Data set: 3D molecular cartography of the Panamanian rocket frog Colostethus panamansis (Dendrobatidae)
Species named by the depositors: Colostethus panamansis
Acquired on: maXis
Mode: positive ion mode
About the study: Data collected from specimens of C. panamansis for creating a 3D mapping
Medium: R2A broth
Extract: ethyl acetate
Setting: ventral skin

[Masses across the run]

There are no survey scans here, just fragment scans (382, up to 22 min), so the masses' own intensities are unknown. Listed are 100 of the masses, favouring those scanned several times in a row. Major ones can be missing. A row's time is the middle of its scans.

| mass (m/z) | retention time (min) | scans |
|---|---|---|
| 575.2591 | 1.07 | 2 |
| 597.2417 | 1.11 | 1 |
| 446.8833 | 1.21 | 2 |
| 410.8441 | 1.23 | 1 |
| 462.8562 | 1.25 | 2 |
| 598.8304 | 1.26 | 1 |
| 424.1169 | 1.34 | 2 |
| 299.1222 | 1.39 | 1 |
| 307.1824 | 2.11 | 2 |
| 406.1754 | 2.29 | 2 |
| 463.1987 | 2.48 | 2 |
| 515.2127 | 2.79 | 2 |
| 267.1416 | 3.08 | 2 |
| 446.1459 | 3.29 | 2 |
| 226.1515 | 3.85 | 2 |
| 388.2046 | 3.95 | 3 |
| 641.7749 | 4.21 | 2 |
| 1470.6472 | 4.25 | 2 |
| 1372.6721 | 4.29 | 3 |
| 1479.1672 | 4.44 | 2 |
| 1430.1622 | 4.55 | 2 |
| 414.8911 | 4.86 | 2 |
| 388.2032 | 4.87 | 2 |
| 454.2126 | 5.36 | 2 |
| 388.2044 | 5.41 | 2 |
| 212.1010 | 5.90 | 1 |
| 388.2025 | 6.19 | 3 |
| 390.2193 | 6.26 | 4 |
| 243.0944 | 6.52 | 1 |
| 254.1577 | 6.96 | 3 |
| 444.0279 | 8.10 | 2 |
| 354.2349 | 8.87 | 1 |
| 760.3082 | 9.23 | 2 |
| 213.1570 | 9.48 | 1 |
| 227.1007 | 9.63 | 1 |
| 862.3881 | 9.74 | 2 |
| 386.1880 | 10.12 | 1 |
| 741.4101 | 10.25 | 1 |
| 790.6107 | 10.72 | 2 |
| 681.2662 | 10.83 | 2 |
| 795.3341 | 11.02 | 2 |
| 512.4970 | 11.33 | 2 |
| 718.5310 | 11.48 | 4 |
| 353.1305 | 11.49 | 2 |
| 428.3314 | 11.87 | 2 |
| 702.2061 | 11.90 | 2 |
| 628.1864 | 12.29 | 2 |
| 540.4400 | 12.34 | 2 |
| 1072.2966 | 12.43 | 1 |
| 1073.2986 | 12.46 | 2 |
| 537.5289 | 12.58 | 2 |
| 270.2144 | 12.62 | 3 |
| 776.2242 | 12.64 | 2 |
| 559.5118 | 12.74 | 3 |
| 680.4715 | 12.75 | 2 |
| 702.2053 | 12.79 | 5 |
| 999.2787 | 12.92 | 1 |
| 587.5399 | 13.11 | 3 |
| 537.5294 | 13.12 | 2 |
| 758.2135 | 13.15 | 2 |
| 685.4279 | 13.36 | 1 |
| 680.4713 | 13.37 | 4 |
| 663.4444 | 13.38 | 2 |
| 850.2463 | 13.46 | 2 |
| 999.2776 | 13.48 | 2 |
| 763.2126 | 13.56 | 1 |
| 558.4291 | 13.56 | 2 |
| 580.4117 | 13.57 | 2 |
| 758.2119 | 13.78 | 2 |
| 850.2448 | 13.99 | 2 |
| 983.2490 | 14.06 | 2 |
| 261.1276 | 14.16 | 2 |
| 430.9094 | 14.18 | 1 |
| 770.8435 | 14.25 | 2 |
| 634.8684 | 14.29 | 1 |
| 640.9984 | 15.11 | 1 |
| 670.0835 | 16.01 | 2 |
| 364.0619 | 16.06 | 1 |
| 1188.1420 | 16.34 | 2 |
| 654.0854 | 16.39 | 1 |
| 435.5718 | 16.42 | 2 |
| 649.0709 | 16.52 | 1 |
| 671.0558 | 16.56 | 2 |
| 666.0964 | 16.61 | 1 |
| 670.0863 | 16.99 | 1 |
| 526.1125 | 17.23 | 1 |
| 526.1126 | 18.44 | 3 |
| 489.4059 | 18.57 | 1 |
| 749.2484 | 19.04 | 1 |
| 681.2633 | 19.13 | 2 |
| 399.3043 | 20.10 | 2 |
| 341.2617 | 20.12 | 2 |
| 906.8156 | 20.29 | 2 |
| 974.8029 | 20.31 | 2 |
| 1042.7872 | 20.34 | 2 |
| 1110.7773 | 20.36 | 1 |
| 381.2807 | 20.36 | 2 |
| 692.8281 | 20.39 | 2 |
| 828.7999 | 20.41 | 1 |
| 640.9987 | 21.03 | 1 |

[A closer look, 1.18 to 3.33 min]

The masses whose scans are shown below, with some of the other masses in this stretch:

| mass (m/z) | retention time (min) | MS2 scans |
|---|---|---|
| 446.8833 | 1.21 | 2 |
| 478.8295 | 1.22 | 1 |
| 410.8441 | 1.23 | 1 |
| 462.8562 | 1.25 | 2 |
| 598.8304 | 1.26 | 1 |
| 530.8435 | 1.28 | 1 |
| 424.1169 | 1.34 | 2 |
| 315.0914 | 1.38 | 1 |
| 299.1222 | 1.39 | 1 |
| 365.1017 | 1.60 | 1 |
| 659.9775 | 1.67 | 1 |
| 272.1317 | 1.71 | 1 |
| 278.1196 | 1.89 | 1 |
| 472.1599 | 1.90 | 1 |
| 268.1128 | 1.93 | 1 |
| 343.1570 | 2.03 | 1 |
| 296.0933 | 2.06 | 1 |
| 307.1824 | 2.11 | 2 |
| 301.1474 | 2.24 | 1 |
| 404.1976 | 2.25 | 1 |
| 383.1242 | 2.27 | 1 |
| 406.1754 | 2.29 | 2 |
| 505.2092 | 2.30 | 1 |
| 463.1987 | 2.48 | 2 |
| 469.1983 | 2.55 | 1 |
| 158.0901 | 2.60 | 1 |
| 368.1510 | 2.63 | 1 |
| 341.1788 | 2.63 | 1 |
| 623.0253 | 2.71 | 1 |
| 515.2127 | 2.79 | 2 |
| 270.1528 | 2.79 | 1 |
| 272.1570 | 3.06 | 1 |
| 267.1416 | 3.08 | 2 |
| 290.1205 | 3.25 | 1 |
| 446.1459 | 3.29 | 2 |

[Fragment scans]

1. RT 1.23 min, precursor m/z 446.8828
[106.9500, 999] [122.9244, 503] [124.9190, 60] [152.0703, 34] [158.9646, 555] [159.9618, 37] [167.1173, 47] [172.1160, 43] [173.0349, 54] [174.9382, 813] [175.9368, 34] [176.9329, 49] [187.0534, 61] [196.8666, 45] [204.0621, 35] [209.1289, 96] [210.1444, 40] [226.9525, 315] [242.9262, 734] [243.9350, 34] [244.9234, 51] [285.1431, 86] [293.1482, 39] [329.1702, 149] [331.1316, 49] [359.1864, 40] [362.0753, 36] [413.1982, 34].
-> Reads as inorganic or metal-containing ion.

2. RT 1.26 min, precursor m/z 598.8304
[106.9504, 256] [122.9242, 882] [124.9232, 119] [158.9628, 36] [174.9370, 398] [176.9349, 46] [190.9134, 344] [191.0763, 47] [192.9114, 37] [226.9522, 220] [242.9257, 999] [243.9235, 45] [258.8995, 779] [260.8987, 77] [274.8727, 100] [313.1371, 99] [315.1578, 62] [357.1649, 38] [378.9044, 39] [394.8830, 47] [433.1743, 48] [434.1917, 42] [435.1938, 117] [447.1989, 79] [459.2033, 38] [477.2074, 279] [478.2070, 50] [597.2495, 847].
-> Reads as inorganic or metal-containing ion.

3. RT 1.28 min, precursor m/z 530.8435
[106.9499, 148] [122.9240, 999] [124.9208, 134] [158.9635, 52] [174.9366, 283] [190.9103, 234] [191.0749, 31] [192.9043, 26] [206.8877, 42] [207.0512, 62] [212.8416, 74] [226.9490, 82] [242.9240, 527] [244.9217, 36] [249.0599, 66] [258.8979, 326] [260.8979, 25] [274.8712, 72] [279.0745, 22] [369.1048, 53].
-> Reads as inorganic or metal-containing ion.

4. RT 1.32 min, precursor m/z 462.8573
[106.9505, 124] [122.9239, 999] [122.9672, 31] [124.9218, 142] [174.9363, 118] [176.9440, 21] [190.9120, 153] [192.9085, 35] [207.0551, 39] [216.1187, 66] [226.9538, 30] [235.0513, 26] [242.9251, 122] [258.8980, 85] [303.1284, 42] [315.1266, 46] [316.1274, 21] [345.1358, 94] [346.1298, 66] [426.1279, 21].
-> Reads as inorganic or metal-containing ion.

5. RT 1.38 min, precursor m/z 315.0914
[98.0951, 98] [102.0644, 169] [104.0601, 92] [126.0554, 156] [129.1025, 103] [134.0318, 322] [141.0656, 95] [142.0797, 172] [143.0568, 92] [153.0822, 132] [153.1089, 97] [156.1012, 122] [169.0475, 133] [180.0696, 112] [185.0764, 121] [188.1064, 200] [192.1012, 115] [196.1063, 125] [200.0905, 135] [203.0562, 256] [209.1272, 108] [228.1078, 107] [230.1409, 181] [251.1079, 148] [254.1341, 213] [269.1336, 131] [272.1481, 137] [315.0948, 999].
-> By mass alone: 102.0644 C3H8N3O+, 98.0951 C6H12N+. No formula scored well. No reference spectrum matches.

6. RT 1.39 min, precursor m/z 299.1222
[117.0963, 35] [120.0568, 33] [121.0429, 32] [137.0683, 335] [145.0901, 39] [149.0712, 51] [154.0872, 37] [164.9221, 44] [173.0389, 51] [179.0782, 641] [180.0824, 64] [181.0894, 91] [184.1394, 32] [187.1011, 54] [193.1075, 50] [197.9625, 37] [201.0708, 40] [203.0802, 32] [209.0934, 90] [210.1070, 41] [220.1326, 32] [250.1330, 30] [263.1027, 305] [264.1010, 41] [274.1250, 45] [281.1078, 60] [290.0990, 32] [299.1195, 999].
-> Ion formula probably C11H20N2NaO6+. A better scan would help confirm this.
Peaks:
- 137.0683 = C5H10N2NaO+ loss of C6H10O5
- 149.0712 = C8H9N2O+
- 154.0872 = C8H12NO2+ loss of C3H8NNaO4
- 179.0782 = C7H12N2NaO2+ loss of C4H8O4
- 193.1075 = C8H17O5+ loss of C3H3N2NaO
- 209.0934 = C10H13N2O3+
- 281.1078 = C11H18N2NaO5+ loss of H2O
- 299.1195 = C11H20N2NaO6+ (precursor)

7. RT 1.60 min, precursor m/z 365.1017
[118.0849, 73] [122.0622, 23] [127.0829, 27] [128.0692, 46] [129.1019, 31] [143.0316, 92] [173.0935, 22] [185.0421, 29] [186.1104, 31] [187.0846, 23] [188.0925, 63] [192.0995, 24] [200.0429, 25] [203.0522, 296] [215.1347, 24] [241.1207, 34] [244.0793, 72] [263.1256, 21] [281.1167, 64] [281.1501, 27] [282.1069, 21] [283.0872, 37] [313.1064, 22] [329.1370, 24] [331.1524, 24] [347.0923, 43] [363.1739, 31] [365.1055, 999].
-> Precursor loses H2O to 347.0923. By mass alone: 118.0849 C5H12NO2+. Tentative formulas, best first: C13H21N2O8S+, score 0.41. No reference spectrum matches.

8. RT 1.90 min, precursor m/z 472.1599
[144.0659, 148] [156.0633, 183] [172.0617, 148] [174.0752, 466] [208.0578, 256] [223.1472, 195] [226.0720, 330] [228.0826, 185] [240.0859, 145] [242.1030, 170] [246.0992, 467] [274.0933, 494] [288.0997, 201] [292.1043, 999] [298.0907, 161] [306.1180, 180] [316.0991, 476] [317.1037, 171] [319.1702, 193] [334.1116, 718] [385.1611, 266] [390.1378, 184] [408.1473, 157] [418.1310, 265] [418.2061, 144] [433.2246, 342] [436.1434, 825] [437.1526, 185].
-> Precursor loses 3 H2O to 418.1310, CH2O2 + H2O to 408.1473. Tentative formulas, best first: C24H26NO9+, score 0.26. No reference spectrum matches.

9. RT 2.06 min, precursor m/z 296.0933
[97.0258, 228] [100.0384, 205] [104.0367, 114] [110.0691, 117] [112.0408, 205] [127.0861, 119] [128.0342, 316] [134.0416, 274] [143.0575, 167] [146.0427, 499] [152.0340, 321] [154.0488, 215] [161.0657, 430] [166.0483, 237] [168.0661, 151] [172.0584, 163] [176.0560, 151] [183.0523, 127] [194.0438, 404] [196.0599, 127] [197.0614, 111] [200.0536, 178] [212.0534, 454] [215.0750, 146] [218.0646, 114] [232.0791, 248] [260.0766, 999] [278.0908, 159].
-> Precursor loses CH2O2 + H2O to 232.0791, C6H10O5 to 134.0416. By mass alone: 112.0408 C5H6NO2+. No formula scored well. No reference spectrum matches.

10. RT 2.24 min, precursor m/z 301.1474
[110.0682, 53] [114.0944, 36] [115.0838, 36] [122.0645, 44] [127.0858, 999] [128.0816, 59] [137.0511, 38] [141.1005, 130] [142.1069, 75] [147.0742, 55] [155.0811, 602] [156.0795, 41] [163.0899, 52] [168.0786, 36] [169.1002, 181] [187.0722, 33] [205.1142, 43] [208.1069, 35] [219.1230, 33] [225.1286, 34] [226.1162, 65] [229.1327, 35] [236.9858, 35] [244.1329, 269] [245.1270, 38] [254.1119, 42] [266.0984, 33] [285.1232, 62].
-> Ion formula probably C12H21N4O5+. A better scan would help confirm this.
Peaks:
- 127.0858 = C6H11N2O+ loss of C6H10N2O4
- 128.0816 = C5H10N3O+ loss of C7H11NO4
- 141.1005 = C7H13N2O+ loss of C5H8N2O4
- 155.0811 = C7H11N2O2+ loss of C5H10N2O3
- 156.0795 = C11H10N+
- 226.1162 = C10H16N3O3+ loss of C2H5NO2
- 254.1119 = C11H16N3O4+ loss of CH5NO

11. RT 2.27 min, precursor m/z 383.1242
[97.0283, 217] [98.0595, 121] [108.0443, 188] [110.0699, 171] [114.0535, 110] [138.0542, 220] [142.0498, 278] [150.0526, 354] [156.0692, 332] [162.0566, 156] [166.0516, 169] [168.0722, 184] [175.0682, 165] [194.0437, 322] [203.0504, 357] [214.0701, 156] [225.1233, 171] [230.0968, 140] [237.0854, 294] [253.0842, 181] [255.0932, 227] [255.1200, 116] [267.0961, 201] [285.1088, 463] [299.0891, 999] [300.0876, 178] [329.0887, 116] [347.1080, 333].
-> Tentative formulas, best first: C20H19N2O6+, score 0.37. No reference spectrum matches.

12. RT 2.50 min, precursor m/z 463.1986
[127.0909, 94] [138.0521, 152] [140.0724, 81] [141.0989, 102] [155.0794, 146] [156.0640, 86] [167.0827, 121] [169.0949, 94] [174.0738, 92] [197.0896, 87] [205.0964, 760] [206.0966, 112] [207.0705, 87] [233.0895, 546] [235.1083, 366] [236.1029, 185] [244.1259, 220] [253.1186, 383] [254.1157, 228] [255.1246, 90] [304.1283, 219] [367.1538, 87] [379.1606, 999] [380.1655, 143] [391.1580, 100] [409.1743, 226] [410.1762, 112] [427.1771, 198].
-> Precursor loses 2 H2O to 427.1771. By mass alone: 140.0724 C7H10NO2+. No formula scored well. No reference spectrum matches.

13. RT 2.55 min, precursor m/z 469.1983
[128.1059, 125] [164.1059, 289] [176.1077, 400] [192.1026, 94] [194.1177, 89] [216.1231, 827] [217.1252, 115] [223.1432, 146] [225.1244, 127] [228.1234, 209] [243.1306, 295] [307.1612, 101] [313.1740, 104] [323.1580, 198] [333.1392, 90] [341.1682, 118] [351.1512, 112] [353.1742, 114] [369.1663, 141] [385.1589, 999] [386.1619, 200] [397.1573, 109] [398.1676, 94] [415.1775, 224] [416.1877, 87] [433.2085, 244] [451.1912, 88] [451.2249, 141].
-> Tentative formulas, best first: C22H33N2O7S+, score 0.11. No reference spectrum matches.

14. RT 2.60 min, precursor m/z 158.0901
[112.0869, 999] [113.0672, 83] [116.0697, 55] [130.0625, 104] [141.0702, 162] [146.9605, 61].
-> Ion C6H12N3O2+, likely [M+H]+ of C6H11N3O2; structure open.
Peaks:
- 112.0869 = C5H10N3+ loss of CH2O2
- 116.0697 = C5H10NO2+ loss of CH2N2
- 130.0625 = C4H8N3O2+ loss of C2H4

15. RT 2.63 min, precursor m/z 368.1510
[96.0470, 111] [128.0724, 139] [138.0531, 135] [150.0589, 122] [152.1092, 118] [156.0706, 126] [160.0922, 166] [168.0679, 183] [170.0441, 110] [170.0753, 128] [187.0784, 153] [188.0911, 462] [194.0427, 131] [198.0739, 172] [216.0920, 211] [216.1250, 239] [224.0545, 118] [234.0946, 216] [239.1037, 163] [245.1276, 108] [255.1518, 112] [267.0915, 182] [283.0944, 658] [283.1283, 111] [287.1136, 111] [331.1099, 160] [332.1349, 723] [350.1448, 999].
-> [M+H]+ of C18H25NO5S, probably Estriol sulfamate, CC12CCC3c4ccc(OS(N)(=O)=O)cc4CCC3C1CC(O)C2O.
Peaks:
- 128.0724 = C6H10NO2+
- 150.0589 = C5H12NO2S+
- 168.0679 = C5H14NO3S+
- 170.0441 = C7H8NO4+ loss of C11H18OS
- 187.0784 = C9H15O2S+ loss of C9H11NO3
- 188.0911 = C8H14NO4+ loss of C10H12OS
- 194.0427 = C9H8NO4+ loss of C9H18OS
- 198.0739 = C9H12NO4+ loss of C9H14OS
- 216.1250 = C10H18NO4+ loss of C8H8OS
- 224.0545 = C10H10NO5+ loss of C8H16S
- 234.0946 = C13H16NOS+ loss of C5H10O4
- 332.1349 = C18H22NO3S+ loss of 2 H2O
- 350.1448 = C18H24NO4S+ loss of H2O

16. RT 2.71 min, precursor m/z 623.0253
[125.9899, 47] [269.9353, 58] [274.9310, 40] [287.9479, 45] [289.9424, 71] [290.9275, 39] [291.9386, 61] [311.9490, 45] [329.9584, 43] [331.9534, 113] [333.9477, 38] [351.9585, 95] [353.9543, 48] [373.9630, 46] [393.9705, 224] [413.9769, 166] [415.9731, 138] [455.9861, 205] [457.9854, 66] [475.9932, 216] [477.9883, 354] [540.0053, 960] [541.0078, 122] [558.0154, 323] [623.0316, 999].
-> Reads as inorganic or metal-containing ion.

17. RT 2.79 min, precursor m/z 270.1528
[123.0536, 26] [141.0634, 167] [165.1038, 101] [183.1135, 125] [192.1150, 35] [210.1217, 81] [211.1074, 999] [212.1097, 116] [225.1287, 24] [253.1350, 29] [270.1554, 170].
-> Ion formula probably C11H20N5O3+.
Peaks:
- 165.1038 = C9H13N2O+ loss of C2H7N3O2
- 183.1135 = C9H15N2O2+ loss of C2H5N3O
- 210.1217 = C10H16N3O2+ loss of CH4N2O
- 211.1074 = C10H15N2O3+ loss of CH5N3
- 270.1554 = C11H20N5O3+ (precursor)

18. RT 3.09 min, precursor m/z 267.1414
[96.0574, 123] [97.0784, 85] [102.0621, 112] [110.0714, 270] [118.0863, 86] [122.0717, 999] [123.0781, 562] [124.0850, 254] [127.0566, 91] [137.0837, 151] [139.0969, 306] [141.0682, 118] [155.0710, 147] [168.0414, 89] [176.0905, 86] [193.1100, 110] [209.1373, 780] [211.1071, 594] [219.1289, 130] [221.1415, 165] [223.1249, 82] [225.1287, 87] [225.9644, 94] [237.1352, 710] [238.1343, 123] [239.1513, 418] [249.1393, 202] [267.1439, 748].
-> By mass alone: 118.0863 C5H12NO2+. Tentative formulas, best first: C11H23O7+, score 0.08. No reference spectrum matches.

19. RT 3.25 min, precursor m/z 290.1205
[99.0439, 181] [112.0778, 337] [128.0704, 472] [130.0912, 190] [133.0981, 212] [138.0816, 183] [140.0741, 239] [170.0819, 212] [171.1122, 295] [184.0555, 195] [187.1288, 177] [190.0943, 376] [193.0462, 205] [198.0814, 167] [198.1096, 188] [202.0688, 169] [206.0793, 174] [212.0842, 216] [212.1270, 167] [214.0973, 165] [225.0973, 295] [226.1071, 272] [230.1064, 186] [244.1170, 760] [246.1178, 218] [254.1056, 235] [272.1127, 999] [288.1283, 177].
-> Precursor loses CH2O2 to 244.1170. No formula scored well. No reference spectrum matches.

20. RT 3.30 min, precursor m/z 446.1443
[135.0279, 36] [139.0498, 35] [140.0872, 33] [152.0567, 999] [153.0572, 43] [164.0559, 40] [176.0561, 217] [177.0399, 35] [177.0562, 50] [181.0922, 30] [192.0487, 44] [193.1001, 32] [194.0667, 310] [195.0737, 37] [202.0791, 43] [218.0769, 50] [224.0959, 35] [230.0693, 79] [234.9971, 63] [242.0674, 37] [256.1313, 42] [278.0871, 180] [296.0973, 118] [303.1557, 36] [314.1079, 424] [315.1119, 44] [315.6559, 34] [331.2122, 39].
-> No formula scored well. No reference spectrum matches.

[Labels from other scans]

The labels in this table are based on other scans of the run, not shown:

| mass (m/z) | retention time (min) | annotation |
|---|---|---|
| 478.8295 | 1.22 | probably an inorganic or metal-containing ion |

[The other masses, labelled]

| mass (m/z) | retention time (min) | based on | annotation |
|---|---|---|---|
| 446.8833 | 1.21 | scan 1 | probably an inorganic or metal-containing ion |
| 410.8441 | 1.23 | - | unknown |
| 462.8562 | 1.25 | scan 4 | probably an inorganic or metal-containing ion |
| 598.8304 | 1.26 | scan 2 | probably an inorganic or metal-containing ion |
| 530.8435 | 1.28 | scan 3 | probably an inorganic or metal-containing ion |
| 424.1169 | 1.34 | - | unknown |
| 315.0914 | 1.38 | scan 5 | unknown |
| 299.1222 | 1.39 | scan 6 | tentatively C11H20N2NaO6+ |
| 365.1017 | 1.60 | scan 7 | unknown |
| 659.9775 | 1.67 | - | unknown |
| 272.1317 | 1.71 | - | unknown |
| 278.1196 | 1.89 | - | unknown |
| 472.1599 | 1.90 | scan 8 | unknown |
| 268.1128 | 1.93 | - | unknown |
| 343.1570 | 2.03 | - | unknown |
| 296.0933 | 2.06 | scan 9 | unknown |
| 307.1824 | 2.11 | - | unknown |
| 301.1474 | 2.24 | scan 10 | tentatively C12H21N4O5+ |
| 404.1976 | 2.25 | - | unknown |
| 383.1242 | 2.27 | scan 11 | unknown |
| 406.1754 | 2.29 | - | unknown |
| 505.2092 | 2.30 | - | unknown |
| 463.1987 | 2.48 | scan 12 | unknown |
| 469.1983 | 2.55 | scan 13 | unknown |
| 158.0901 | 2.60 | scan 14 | probably C6H11N3O2 [M+H]+ |
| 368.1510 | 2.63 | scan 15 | likely Estriol sulfamate, C18H25NO5S [M+H]+ |
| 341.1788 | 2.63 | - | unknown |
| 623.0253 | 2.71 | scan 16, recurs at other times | probably an inorganic or metal-containing ion (perhaps background, or a peak's tail) |
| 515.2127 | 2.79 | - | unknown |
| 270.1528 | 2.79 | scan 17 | tentatively C11H20N5O3+ |
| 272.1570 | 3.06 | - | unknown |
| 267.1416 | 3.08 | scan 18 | unknown |
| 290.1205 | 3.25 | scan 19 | unknown |
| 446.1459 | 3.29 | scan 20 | unknown |